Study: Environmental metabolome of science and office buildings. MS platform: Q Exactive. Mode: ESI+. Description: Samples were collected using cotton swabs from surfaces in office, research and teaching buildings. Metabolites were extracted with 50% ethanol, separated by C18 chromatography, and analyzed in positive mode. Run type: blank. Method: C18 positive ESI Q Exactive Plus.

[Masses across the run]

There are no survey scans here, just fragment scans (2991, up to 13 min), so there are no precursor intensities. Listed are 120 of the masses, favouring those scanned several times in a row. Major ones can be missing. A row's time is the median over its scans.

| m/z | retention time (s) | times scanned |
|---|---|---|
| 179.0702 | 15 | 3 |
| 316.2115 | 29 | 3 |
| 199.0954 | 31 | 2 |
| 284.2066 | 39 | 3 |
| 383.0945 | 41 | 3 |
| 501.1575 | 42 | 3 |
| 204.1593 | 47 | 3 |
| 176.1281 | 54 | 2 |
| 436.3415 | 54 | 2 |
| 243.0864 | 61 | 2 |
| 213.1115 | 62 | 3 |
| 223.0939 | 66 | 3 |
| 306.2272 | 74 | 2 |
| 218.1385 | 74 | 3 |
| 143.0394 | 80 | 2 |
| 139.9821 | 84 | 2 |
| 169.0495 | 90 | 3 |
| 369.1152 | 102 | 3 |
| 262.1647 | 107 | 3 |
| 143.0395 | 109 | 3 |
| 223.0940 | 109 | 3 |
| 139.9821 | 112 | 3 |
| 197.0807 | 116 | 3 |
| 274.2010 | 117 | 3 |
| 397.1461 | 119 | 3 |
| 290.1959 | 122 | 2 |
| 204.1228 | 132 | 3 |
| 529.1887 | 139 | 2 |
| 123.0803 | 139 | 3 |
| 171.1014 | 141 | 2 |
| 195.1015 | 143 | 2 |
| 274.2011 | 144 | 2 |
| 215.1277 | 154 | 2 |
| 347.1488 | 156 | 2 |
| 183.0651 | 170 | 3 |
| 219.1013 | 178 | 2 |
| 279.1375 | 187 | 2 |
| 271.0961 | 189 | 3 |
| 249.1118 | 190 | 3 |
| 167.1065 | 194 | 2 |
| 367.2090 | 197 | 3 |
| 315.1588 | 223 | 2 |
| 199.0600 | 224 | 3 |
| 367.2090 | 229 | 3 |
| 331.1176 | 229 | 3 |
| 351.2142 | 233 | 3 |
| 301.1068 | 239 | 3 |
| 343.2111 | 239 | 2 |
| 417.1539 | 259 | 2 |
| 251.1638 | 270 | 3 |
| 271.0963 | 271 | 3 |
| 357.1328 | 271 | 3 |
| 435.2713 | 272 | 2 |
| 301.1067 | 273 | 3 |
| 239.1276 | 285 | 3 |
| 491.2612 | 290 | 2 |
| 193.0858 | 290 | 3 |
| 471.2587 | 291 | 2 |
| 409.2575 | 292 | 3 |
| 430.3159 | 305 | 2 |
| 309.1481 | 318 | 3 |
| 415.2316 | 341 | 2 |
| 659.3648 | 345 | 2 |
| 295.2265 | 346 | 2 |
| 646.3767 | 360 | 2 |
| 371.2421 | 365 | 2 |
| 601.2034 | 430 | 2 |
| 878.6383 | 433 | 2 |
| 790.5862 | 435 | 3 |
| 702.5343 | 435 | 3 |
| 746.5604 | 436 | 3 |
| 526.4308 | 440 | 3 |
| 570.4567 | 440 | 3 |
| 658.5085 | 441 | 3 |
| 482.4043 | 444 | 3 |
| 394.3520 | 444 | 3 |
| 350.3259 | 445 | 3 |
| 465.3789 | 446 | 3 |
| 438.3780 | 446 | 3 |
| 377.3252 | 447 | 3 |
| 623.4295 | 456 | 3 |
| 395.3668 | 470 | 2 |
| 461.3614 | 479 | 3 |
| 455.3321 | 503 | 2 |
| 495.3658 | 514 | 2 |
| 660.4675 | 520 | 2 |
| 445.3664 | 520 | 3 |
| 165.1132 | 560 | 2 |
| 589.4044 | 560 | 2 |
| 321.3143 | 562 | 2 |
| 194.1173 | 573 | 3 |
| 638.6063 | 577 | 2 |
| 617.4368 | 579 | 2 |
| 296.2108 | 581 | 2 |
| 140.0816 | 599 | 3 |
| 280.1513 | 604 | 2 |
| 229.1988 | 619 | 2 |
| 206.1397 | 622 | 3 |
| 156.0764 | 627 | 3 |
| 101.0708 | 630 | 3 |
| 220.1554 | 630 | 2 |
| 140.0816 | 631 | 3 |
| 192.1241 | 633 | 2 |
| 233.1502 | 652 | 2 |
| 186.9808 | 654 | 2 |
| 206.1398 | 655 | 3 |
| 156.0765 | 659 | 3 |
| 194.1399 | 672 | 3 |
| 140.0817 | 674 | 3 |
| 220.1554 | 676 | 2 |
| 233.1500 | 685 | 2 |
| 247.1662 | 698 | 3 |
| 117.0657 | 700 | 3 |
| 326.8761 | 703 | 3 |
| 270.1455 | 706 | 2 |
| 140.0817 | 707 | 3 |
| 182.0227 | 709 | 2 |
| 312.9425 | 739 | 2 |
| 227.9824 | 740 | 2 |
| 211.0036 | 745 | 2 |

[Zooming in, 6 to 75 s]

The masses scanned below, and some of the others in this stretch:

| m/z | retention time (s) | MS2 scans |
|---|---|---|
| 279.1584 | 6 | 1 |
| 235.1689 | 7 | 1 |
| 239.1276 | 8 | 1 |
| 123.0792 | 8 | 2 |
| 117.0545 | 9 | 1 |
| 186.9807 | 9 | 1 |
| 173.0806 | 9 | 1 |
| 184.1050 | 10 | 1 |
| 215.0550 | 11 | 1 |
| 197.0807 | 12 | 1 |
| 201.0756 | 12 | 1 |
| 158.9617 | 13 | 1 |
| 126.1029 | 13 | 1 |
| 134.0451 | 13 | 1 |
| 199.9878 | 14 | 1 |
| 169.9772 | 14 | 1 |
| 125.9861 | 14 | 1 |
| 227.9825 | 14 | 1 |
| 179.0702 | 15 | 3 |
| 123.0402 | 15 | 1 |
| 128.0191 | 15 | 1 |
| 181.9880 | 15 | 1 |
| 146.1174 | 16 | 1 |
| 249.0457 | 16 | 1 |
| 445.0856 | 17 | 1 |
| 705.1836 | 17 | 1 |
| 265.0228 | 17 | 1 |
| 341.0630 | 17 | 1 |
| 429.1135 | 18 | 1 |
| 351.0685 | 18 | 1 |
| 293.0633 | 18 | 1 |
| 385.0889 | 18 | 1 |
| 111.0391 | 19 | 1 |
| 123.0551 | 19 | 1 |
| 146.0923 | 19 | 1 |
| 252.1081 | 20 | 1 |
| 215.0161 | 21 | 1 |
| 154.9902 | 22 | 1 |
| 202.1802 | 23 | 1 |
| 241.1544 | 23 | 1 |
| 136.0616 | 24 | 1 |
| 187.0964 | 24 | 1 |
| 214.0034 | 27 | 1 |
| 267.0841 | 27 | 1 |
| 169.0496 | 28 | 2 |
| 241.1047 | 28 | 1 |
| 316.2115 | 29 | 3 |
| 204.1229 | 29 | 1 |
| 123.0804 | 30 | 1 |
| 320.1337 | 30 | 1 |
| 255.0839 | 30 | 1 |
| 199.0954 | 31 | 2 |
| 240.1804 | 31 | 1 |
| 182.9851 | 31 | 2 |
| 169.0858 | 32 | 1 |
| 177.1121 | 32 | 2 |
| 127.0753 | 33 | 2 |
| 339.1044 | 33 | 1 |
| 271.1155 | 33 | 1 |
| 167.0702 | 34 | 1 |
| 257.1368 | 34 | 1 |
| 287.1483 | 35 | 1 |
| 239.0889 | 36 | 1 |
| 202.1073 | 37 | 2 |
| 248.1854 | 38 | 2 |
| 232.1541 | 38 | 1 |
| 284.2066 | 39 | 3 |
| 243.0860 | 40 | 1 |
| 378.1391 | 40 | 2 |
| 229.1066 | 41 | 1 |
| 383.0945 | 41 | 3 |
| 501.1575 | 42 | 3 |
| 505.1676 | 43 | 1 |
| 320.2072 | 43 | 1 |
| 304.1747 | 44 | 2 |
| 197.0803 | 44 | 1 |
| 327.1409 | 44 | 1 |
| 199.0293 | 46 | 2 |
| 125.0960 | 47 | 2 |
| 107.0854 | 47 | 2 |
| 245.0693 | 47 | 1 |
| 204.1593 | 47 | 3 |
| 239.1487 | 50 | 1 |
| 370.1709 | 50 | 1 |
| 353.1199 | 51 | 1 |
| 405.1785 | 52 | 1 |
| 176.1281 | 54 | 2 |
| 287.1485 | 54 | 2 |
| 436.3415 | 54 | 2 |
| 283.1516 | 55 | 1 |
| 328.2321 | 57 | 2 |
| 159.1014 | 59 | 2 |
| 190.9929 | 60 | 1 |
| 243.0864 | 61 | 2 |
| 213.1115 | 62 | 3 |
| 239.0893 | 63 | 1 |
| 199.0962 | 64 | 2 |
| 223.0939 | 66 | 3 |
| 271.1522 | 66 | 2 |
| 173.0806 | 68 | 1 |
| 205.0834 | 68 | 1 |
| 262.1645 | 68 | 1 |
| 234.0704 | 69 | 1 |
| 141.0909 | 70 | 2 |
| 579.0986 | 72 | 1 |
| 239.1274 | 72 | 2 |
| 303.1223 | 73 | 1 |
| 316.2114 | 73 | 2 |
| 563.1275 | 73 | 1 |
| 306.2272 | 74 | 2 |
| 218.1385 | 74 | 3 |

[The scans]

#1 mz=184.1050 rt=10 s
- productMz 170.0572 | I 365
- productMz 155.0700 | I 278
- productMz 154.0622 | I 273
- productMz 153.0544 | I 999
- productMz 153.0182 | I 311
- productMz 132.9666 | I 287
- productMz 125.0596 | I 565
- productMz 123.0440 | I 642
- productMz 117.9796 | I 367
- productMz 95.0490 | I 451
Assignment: Ion formula probably C10H15O3+. What was isolated is the M+1 isotope of that ion. (p = 0.69)

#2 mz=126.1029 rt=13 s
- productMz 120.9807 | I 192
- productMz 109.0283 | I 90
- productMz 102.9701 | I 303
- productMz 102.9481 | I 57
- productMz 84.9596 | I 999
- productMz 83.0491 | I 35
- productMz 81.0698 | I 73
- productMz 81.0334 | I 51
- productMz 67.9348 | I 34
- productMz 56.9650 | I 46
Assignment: By mass alone: 81.0698 C6H9+.

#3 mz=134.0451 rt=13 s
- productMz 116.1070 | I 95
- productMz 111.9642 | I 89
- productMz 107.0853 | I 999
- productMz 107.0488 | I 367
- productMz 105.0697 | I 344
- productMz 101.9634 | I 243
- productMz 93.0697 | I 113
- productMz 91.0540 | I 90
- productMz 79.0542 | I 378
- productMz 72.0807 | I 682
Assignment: Ion formula probably C4H8NO4+. This scan alone may not settle the call. Much of the strong signal is not assigned to this ion.

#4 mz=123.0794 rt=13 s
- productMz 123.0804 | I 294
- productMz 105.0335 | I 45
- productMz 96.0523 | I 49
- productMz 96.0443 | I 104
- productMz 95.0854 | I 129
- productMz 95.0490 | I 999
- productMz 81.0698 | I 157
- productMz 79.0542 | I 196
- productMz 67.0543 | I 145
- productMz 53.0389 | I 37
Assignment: C8H11O+; most likely C8H10O as [M+H]+. No structure assigned. (p = 0.75).
Annotated peaks: 67.0543 = C5H7+ | 79.0542 = C6H7+ | 81.0698 = C6H9+ | 95.0490 = C6H7O+ | 95.0854 = C7H11+

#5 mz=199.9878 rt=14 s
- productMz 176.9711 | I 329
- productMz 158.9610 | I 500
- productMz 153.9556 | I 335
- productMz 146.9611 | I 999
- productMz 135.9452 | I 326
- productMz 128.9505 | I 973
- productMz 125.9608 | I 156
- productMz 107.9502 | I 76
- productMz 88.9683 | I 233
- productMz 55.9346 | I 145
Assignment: Reads as inorganic or metal-containing ion. (p = 0.80)

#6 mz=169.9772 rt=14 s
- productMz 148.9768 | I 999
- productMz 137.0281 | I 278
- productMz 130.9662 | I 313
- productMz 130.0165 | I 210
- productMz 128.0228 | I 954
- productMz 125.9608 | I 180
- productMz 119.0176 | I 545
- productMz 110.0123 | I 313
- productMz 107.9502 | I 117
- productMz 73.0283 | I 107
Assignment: Reads as inorganic or metal-containing ion. This scan alone may not settle the call. (p = 0.78)

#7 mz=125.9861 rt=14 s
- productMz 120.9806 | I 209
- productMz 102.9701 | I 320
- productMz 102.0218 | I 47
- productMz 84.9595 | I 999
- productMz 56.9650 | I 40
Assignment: Reads as calcium adduct ion (CaC3H4NO2+). (p = 0.65)

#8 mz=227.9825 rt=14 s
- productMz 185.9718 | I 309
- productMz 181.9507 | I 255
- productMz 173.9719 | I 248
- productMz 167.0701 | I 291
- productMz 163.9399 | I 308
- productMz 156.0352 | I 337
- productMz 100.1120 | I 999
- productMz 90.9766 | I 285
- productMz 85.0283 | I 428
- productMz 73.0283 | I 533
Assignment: Reads as inorganic or metal-containing ion. This scan alone may not settle the call. (p = 0.78)

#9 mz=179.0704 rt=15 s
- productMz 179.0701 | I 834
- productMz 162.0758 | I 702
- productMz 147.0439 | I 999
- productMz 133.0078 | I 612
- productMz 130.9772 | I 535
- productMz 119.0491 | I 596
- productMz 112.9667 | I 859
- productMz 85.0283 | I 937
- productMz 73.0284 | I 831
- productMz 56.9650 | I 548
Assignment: Precursor loses CH4O to 147.0439, C2H4O2 to 119.0491. By mass alone: 85.0283 C4H5O2+, 73.0284 C3H5O2+.

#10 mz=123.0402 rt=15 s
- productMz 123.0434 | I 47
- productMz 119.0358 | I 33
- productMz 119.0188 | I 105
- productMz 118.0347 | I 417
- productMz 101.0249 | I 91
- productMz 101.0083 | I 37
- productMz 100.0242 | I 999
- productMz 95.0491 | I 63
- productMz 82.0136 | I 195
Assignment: Reads as magnesium adduct ion (MgC4H7N2O+). (p = 0.82)

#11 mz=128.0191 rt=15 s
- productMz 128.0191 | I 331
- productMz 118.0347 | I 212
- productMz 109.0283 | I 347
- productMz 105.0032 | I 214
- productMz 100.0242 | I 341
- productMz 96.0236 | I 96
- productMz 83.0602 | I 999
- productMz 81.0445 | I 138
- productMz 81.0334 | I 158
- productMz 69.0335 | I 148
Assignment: Precursor loses CO to 100.0242.

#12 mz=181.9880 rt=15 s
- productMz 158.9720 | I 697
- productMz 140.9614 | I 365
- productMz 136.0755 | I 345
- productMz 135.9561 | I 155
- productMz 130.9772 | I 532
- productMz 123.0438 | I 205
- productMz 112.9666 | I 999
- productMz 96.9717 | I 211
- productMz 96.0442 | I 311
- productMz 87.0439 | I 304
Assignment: Reads as inorganic or metal-containing ion. This scan alone may not settle the call. (p = 0.78)

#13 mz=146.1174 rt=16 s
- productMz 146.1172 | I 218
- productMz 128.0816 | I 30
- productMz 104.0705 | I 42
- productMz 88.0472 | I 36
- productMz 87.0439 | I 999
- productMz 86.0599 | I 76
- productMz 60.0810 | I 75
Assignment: Tentatively Deoxycarnitine, C[N+](C)(C)CCCC(=O)O (C7H16NO2, [M]+). (p = 0.65).
Annotated peaks: 60.0810 = C3H10N+ | 86.0599 = C4H8NO+ | 87.0439 = C4H7O2+ | 104.0705 = C4H10NO2+ | 146.1172 = C7H16NO2+ (precursor)
Candidates for C7H16NO2 [M]+, with the chance of each: Deoxycarnitine, C[N+](C)(C)CCCC(=O)O 0.65 | Acetylcholine, CC(=O)OCC[N+](C)(C)C 0.16 | not listed 0.19

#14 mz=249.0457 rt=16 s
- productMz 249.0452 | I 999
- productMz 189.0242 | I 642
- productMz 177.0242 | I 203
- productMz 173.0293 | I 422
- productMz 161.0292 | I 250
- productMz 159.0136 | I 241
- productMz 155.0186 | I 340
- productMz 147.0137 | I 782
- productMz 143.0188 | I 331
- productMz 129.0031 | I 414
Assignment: Precursor loses C2H4O2 to 189.0242.

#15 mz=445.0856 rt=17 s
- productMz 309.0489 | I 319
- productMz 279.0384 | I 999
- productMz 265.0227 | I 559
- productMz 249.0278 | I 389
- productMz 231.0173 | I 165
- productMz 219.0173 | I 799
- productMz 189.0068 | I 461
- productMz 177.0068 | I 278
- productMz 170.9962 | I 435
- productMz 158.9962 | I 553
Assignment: Precursor loses C6H12O6 to 265.0227. Formula candidates: C19H22N2NaO5S2+, score 0.16.

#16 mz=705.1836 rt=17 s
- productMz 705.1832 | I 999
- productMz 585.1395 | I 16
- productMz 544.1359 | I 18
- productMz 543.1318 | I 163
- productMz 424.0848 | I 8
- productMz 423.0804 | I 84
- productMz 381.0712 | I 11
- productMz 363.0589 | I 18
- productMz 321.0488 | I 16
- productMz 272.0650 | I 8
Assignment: Ion formula probably C27H38NaO20+. This scan alone may not settle the call. (p = 0.81).
Annotated peaks: 543.1318 = C21H28NaO15+ | 705.1832 = C27H38NaO20+ (precursor)

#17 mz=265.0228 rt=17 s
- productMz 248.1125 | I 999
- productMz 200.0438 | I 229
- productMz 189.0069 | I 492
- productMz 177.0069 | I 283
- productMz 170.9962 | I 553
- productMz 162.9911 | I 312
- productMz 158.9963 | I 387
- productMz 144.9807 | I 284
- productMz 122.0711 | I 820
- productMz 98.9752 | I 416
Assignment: Reads as calcium adduct ion (CaC7H13O8+). This scan alone may not settle the call. (p = 0.95)

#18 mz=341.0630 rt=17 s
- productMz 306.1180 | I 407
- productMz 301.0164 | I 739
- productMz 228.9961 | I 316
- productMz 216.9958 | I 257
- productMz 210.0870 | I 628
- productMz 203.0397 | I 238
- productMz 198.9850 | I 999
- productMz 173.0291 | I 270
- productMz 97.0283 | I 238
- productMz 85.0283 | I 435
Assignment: By mass alone: 97.0283 C5H5O2+, 85.0283 C4H5O2+.

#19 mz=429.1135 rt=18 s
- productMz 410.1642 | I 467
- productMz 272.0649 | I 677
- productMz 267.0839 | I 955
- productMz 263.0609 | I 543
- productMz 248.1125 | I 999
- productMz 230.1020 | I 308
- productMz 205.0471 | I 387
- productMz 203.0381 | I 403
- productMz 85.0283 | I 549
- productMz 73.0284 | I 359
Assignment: By mass alone: 85.0283 C4H5O2+, 73.0284 C3H5O2+.

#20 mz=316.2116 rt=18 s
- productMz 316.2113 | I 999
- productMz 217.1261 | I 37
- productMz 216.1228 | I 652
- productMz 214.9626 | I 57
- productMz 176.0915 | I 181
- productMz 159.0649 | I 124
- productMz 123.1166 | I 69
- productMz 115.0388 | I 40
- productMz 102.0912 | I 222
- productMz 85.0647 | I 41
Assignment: Tentatively COC(=O)CCC(=O)OCCN1C(C)(C)CC(O)CC1(C)C (C16H29NO5, [M+H]+). (p = 0.63).
Annotated peaks: 85.0647 = C5H9O+ | 102.0912 = C5H12NO+ | 115.0388 = C5H7O3+ | 123.1166 = C9H15+ | 159.0649 = C7H11O4+ | 176.0915 = C7H14NO4+ | 216.1228 = C10H18NO4+ | 316.2113 = C16H30NO5+ (precursor)
Candidates for C16H29NO5 [M+H]+, with the chance of each: COC(=O)CCC(=O)OCCN1C(C)(C)CC(O)CC1(C)C 0.63 | C=C(CC(=O)OC)OOCCN1C(C)(C)CC(O)CC1(C)C 0.06 | COC(=O)CCC(=O)OCCN1C(C)(C)CCC(O)C1(C)C 0.03 | not listed 0.28

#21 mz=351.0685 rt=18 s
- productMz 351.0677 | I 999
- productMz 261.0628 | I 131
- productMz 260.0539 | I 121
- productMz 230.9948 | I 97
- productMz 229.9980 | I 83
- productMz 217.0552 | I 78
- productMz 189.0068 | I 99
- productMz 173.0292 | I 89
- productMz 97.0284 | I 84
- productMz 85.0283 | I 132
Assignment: Reads as calcium adduct ion (CaC14H19N2O4S+). (p = 0.54)

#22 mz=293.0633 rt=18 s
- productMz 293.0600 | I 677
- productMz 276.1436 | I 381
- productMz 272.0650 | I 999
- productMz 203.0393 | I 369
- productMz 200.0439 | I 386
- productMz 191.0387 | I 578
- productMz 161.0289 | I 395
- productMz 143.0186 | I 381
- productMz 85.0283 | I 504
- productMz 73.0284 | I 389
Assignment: By mass alone: 85.0283 C4H5O2+, 73.0284 C3H5O2+.

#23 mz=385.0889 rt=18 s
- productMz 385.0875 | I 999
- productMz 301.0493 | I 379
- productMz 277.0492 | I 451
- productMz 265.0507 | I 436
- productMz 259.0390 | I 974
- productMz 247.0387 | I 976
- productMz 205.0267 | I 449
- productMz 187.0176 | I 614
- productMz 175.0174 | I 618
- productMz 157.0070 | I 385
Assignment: Precursor loses C6H12O6 to 205.0267.

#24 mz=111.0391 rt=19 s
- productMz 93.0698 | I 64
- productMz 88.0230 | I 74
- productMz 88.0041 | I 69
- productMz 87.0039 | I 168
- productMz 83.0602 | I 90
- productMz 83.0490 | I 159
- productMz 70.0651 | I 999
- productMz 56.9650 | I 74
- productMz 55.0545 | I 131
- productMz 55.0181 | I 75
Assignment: No annotation.

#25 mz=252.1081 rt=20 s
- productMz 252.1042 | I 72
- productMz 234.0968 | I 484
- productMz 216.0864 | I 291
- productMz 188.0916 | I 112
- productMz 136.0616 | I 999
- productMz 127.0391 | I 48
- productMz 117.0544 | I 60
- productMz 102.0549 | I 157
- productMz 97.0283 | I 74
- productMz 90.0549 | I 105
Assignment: Ion formula probably C9H18NO7+. Another ion of the same compound would help confirm this. (p = 0.88).
Annotated peaks: 90.0549 = C3H8NO2+ | 97.0283 = C5H5O2+ | 102.0549 = C4H8NO2+ | 117.0544 = C5H9O3+ | 127.0391 = C6H7O3+ | 188.0916 = C8H14NO4+ | 216.0864 = C9H14NO5+ | 234.0968 = C9H16NO6+

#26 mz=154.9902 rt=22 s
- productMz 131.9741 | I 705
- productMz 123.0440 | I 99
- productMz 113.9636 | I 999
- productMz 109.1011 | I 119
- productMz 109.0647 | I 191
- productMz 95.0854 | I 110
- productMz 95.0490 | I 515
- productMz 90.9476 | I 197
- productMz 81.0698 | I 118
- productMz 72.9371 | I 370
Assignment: Reads as iron adduct ion (FeC4H7N2O+). (p = 0.89)

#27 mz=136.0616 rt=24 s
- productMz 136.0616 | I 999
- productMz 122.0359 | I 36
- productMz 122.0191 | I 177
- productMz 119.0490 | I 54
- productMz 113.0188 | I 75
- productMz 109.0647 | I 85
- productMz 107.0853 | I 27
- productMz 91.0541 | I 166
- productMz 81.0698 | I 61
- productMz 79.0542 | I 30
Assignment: Ion formula probably C5H6N5+.

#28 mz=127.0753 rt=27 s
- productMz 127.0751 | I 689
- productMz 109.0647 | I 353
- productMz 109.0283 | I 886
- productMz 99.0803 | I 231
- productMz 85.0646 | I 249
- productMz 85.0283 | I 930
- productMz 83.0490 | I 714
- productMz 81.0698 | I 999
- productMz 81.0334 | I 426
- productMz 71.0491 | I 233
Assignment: C7H11O2+; most likely C7H10O2 as [M+H]+. No structure assigned. (p = 0.80).
Annotated peaks: 71.0491 = C4H7O+ | 81.0334 = C5H5O+ | 81.0698 = C6H9+ | 83.0490 = C5H7O+ | 85.0283 = C4H5O2+ | 85.0646 = C5H9O+ | 99.0803 = C6H11O+ | 109.0647 = C7H9O+ | 127.0751 = C7H11O2+ (precursor)

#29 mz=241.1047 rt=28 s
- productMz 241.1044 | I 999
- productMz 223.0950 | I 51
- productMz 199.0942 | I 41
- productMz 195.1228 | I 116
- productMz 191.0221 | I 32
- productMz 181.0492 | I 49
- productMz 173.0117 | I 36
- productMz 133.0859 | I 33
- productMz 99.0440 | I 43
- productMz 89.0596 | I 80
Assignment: Precursor loses H2O to 223.0950, C2H2O to 199.0942. By mass alone: 133.0859 C6H13O3+, 99.0440 C5H7O2+, 89.0596 C4H9O2+.

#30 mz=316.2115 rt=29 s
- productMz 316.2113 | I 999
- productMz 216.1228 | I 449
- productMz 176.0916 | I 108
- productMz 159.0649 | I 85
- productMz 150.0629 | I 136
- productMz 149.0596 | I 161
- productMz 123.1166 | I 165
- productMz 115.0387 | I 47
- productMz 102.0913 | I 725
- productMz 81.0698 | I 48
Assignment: [M+H]+ of C16H29NO5; a weak lead is COC(=O)CCC(=O)OCCN1C(C)(C)CC(O)CC1(C)C or something close to it. (p = 0.52).
Annotated peaks: 81.0698 = C6H9+ | 102.0913 = C5H12NO+ | 115.0387 = C5H7O3+ | 123.1166 = C9H15+ | 149.0596 = C9H9O2+ | 159.0649 = C7H11O4+ | 176.0916 = C7H14NO4+ | 216.1228 = C10H18NO4+ | 316.2113 = C16H30NO5+ (precursor)
Candidates for C16H29NO5 [M+H]+, with the chance of each: COC(=O)CCC(=O)OCCN1C(C)(C)CC(O)CC1(C)C 0.45 | C=C(CC(=O)OC)OOCCN1C(C)(C)CC(O)CC1(C)C 0.05 | not listed 0.50

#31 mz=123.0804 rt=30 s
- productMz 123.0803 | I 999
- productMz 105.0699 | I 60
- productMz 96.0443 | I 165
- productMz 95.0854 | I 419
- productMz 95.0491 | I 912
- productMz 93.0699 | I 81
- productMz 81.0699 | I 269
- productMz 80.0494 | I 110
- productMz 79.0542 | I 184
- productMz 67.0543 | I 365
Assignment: C8H11O+; most likely C8H10O as [M+H]+. No structure assigned. (p = 0.85).
Annotated peaks: 67.0543 = C5H7+ | 79.0542 = C6H7+ | 81.0699 = C6H9+ | 93.0699 = C7H9+ | 95.0491 = C6H7O+ | 95.0854 = C7H11+ | 105.0699 = C8H9+

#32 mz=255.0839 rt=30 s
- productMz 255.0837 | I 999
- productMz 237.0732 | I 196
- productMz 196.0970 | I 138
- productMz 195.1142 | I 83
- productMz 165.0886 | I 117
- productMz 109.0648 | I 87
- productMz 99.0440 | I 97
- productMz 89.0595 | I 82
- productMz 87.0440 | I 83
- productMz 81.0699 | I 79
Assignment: Precursor loses H2O to 237.0732. By mass alone: 109.0648 C7H9O+, 99.0440 C5H7O2+, 89.0595 C4H9O2+, 87.0440 C4H7O2+, 81.0699 C6H9+.

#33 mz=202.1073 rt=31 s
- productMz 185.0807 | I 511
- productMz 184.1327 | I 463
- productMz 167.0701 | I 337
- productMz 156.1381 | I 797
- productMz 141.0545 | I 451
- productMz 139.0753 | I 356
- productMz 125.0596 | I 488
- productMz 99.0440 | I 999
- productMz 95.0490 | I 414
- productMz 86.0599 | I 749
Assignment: Tentatively 4-(4-oxopentanoylamino)butanoic acid, CC(=O)CCC(=O)NCCCC(=O)O (C9H15NO4, [M+H]+). (p = 0.61).
Annotated peaks: 86.0599 = C4H8NO+ | 95.0490 = C6H7O+ | 99.0440 = C5H7O2+ | 125.0596 = C7H9O2+ | 139.0753 = C8H11O2+ | 141.0545 = C7H9O3+ | 167.0701 = C9H11O3+ | 185.0807 = C9H13O4+
Candidates for C9H15NO4 [M+H]+, with the chance of each: 4-(4-oxopentanoylamino)butanoic acid, CC(=O)CCC(=O)NCCCC(=O)O 0.61 | not listed 0.39

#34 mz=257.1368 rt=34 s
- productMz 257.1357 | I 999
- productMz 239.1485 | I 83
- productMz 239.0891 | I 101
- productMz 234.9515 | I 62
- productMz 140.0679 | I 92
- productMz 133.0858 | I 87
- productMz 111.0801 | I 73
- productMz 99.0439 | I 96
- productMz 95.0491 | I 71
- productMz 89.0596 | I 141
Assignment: Precursor loses C6H10O4 to 111.0801. By mass alone: 133.0858 C6H13O3+, 111.0801 C7H11O+, 99.0439 C5H7O2+, 95.0491 C6H7O+, 89.0596 C4H9O2+.

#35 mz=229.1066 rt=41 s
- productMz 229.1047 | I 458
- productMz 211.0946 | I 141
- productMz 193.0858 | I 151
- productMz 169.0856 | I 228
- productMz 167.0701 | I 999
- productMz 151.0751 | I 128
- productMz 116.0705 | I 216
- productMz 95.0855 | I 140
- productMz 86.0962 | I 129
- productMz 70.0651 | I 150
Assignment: Precursor loses 2 H2O to 193.0858, C2H4O2 to 169.0856. By mass alone: 95.0855 C7H11+, 86.0962 C5H12N+, 70.0651 C4H8N+.

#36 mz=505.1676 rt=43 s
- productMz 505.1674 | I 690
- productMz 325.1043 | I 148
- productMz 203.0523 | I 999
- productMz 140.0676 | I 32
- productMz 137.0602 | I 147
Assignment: [M+Na]+ of C23H30O11; a weak lead is Hovetrichoside A, COc1cc(C(CO)C(OC2OC(CO)C(O)C(O)C2O)c2ccc(O)c(OC)c2)ccc1O or something close to it. (p = 0.60). Class: Stilbenes.
Annotated peaks: 137.0602 = C8H9O2+ | 203.0523 = C6H12NaO6+ | 325.1043 = C17H18NaO5+ | 505.1674 = C23H30NaO11+ (precursor)

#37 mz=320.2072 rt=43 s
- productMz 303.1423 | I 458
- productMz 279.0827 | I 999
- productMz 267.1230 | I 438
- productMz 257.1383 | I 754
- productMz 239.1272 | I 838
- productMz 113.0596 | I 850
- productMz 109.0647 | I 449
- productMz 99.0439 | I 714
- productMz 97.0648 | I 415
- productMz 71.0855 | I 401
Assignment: By mass alone: 113.0596 C6H9O2+, 109.0647 C7H9O+, 99.0439 C5H7O2+, 97.0648 C6H9O+, 71.0855 C5H11+.

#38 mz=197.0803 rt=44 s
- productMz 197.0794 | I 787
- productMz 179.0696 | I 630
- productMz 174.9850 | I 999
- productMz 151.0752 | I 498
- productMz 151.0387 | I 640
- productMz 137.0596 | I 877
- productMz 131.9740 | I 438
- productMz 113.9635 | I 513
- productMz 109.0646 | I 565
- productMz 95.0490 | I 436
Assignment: C10H13O4+; most likely C10H12O4 as [M+H]+. No structure assigned. (p = 0.74).
Annotated peaks: 95.0490 = C6H7O+ | 109.0646 = C7H9O+ | 137.0596 = C8H9O2+ | 151.0387 = C8H7O3+ | 151.0752 = C9H11O2+ | 179.0696 = C10H11O3+ | 197.0794 = C10H13O4+ (precursor)

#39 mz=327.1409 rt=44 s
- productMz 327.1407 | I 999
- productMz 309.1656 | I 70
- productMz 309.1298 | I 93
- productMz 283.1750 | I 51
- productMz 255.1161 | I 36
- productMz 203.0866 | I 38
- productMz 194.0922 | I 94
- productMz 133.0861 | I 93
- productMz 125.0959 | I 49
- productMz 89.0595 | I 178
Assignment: Ion formula probably C14H24NaO7+. This spectrum alone may not be enough to confirm it. (p = 0.64).
Annotated peaks: 89.0595 = C4H9O2+ | 133.0861 = C6H13O3+ | 309.1298 = C14H22NaO6+ | 327.1407 = C14H24NaO7+ (precursor)

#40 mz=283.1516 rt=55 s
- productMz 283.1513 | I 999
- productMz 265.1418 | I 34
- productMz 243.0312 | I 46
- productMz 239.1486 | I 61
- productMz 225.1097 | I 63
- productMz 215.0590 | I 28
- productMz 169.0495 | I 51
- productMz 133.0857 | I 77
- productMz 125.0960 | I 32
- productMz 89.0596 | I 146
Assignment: Ion formula probably C13H24NaO5+. (p = 0.59).
Annotated peaks: 89.0596 = C4H9O2+ | 133.0857 = C6H13O3+ | 225.1097 = C10H18NaO4+ | 283.1513 = C13H24NaO5+ (precursor)

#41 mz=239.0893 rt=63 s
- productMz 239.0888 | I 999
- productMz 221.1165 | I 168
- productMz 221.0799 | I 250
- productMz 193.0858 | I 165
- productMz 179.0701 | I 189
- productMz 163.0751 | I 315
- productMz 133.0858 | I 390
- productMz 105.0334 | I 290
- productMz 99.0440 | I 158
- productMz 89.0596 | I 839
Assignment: C10H16NaO5+; most likely C10H16O5 as [M+Na]+. No structure assigned. This scan alone may not settle the call. (p = 0.77).
Annotated peaks: 89.0596 = C4H9O2+ | 99.0440 = C5H7O2+ | 105.0334 = C7H5O+ | 133.0858 = C6H13O3+ | 163.0751 = C10H11O2+ | 179.0701 = C10H11O3+ | 239.0888 = C10H16NaO5+ (precursor)

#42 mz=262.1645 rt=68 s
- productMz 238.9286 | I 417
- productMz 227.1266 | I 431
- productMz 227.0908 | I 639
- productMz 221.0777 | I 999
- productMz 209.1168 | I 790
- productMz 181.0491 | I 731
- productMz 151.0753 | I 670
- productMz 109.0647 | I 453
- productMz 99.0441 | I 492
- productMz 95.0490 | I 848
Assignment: Composition C12H24NO5+; not identified further. This scan alone may not settle the call. (p = 0.96).
Annotated peaks: 95.0490 = C6H7O+ | 99.0441 = C5H7O2+ | 109.0647 = C7H9O+ | 151.0753 = C9H11O2+ | 209.1168 = C12H17O3+ | 227.1266 = C12H19O4+

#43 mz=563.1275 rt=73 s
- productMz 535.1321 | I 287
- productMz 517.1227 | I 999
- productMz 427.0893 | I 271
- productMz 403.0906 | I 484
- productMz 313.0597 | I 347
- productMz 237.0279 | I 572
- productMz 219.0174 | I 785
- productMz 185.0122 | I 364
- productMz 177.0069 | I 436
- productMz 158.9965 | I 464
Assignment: Precursor loses CO to 535.1321, CH2O2 to 517.1227.

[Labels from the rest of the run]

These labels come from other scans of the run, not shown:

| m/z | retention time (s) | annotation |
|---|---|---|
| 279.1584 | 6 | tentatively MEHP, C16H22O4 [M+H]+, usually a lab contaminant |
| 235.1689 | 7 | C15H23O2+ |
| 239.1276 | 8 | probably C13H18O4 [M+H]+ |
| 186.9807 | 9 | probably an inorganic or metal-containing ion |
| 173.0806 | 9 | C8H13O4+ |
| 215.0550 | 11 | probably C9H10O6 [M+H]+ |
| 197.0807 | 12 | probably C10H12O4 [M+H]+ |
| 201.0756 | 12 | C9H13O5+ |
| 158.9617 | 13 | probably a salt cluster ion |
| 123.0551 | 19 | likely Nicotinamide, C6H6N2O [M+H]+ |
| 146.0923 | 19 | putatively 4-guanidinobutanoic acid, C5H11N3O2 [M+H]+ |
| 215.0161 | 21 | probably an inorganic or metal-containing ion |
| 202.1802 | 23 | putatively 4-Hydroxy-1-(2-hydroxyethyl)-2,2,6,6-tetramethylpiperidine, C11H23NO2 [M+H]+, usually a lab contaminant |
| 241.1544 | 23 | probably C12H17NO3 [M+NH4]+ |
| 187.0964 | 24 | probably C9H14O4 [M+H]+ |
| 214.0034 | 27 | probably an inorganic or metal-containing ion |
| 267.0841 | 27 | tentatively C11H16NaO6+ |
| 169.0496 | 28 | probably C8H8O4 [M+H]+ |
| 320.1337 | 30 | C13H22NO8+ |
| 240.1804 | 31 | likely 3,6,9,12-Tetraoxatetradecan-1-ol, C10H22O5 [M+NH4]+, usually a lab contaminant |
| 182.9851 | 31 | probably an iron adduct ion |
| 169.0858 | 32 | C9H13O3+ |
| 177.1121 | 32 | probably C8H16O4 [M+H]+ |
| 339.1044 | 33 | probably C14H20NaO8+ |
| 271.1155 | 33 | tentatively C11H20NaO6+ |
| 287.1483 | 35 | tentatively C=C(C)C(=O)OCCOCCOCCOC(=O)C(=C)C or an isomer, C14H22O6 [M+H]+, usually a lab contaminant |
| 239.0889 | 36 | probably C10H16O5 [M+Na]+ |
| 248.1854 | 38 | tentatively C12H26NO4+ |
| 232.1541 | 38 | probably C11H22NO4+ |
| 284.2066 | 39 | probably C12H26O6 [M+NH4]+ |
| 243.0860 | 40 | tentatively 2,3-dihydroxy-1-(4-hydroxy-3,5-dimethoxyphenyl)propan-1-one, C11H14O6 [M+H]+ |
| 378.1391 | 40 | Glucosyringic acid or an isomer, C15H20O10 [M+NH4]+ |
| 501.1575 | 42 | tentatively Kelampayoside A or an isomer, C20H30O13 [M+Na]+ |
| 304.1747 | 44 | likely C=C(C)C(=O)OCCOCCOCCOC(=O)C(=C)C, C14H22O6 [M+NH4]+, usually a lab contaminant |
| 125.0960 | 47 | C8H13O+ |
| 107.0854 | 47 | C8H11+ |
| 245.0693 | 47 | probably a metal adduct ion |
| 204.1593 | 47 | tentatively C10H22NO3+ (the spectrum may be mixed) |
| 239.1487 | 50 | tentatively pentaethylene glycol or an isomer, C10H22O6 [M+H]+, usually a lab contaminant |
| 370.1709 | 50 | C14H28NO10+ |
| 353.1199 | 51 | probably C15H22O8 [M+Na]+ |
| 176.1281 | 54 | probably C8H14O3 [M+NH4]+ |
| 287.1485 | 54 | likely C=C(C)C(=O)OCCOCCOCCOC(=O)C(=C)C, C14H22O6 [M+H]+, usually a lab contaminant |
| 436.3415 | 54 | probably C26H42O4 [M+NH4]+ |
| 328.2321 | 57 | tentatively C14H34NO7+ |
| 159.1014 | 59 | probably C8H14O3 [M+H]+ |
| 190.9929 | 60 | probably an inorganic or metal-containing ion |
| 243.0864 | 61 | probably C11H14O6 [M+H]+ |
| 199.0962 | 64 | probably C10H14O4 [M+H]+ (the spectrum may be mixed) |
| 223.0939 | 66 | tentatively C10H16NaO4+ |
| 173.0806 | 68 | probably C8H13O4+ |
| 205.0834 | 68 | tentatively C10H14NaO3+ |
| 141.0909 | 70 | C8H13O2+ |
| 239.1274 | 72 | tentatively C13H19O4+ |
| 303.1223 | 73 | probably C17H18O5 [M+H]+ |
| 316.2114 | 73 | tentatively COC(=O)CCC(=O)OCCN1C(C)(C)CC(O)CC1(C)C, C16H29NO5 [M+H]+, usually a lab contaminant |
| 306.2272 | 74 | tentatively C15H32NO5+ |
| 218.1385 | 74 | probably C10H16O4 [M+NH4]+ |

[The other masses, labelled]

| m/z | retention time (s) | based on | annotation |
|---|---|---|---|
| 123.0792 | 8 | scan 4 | probably C8H10O [M+H]+ |
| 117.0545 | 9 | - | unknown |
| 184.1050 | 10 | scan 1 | perhaps an isotope peak of C10H15O3+ |
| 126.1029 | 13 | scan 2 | unknown |
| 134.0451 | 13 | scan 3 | tentatively C4H8NO4+ (the spectrum may be mixed) |
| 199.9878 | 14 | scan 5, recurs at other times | probably an inorganic or metal-containing ion (perhaps background, or a peak's tail) |
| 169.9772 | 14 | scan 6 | probably an inorganic or metal-containing ion |
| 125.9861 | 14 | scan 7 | probably a calcium adduct ion |
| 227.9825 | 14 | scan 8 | probably an inorganic or metal-containing ion |
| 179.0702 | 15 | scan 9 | unknown |
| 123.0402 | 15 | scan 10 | probably a magnesium adduct ion |
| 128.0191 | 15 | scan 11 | unknown |
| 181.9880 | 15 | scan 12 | probably an inorganic or metal-containing ion |
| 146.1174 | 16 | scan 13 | tentatively Deoxycarnitine, C7H16NO2 [M]+ |
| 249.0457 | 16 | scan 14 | unknown |
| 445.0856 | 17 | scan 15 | unknown |
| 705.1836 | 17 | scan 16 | tentatively C27H38NaO20+ |
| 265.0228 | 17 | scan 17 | probably a calcium adduct ion |
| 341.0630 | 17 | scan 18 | unknown |
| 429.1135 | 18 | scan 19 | unknown |
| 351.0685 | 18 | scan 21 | probably a calcium adduct ion |
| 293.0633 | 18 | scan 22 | unknown |
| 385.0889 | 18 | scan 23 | unknown |
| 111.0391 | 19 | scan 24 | unknown |
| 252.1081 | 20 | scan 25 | tentatively C9H18NO7+ |
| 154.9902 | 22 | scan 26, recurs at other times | probably an iron adduct ion (perhaps background, or a peak's tail) |
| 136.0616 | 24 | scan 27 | tentatively C5H6N5+ |
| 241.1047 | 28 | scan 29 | unknown |
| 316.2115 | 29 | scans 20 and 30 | tentatively COC(=O)CCC(=O)OCCN1C(C)(C)CC(O)CC1(C)C, C16H29NO5 [M+H]+, usually a lab contaminant |
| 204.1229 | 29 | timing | probably [M+NH4]+ of the molecule that gives 187.0964 (C9H14O4) |
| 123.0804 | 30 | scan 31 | probably C8H10O [M+H]+ |
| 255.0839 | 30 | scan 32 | unknown |
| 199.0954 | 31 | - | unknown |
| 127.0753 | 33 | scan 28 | probably C7H10O2 [M+H]+ |
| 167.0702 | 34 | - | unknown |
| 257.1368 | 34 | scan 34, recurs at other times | unknown (perhaps background, or a peak's tail) |
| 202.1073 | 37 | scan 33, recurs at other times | tentatively 4-(4-oxopentanoylamino)butanoic acid, C9H15NO4 [M+H]+ (perhaps background, or a peak's tail) |
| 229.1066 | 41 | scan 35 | unknown |
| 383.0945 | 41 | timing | probably [M+Na]+ of the molecule that gives 378.1391 (Glucosyringic acid or an isomer) |
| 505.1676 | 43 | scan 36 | tentatively Hovetrichoside A or an isomer, C23H30O11 [M+Na]+ |
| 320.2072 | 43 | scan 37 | unknown |
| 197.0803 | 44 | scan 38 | probably C10H12O4 [M+H]+ |
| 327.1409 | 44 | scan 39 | tentatively C14H24NaO7+ |
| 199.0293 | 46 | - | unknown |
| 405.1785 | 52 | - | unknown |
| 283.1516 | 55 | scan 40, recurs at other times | tentatively C13H24NaO5+ (perhaps background, or a peak's tail) |
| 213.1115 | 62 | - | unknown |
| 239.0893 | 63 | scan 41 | probably C10H16O5 [M+Na]+ |
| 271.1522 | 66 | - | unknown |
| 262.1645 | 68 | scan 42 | probably C12H24NO5+ |
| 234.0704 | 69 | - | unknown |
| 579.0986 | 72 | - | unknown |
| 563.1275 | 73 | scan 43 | unknown |

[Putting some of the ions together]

- At 24 s, 2 masses probably come from one molecule, C9H14O4: 187.0964 [M+H]+ and 204.1229 [M+NH4]+.
- At 40 s, 2 masses probably come from one molecule, Glucosyringic acid or an isomer (C15H20O10): 378.1391 [M+NH4]+ and 383.0945 [M+Na]+.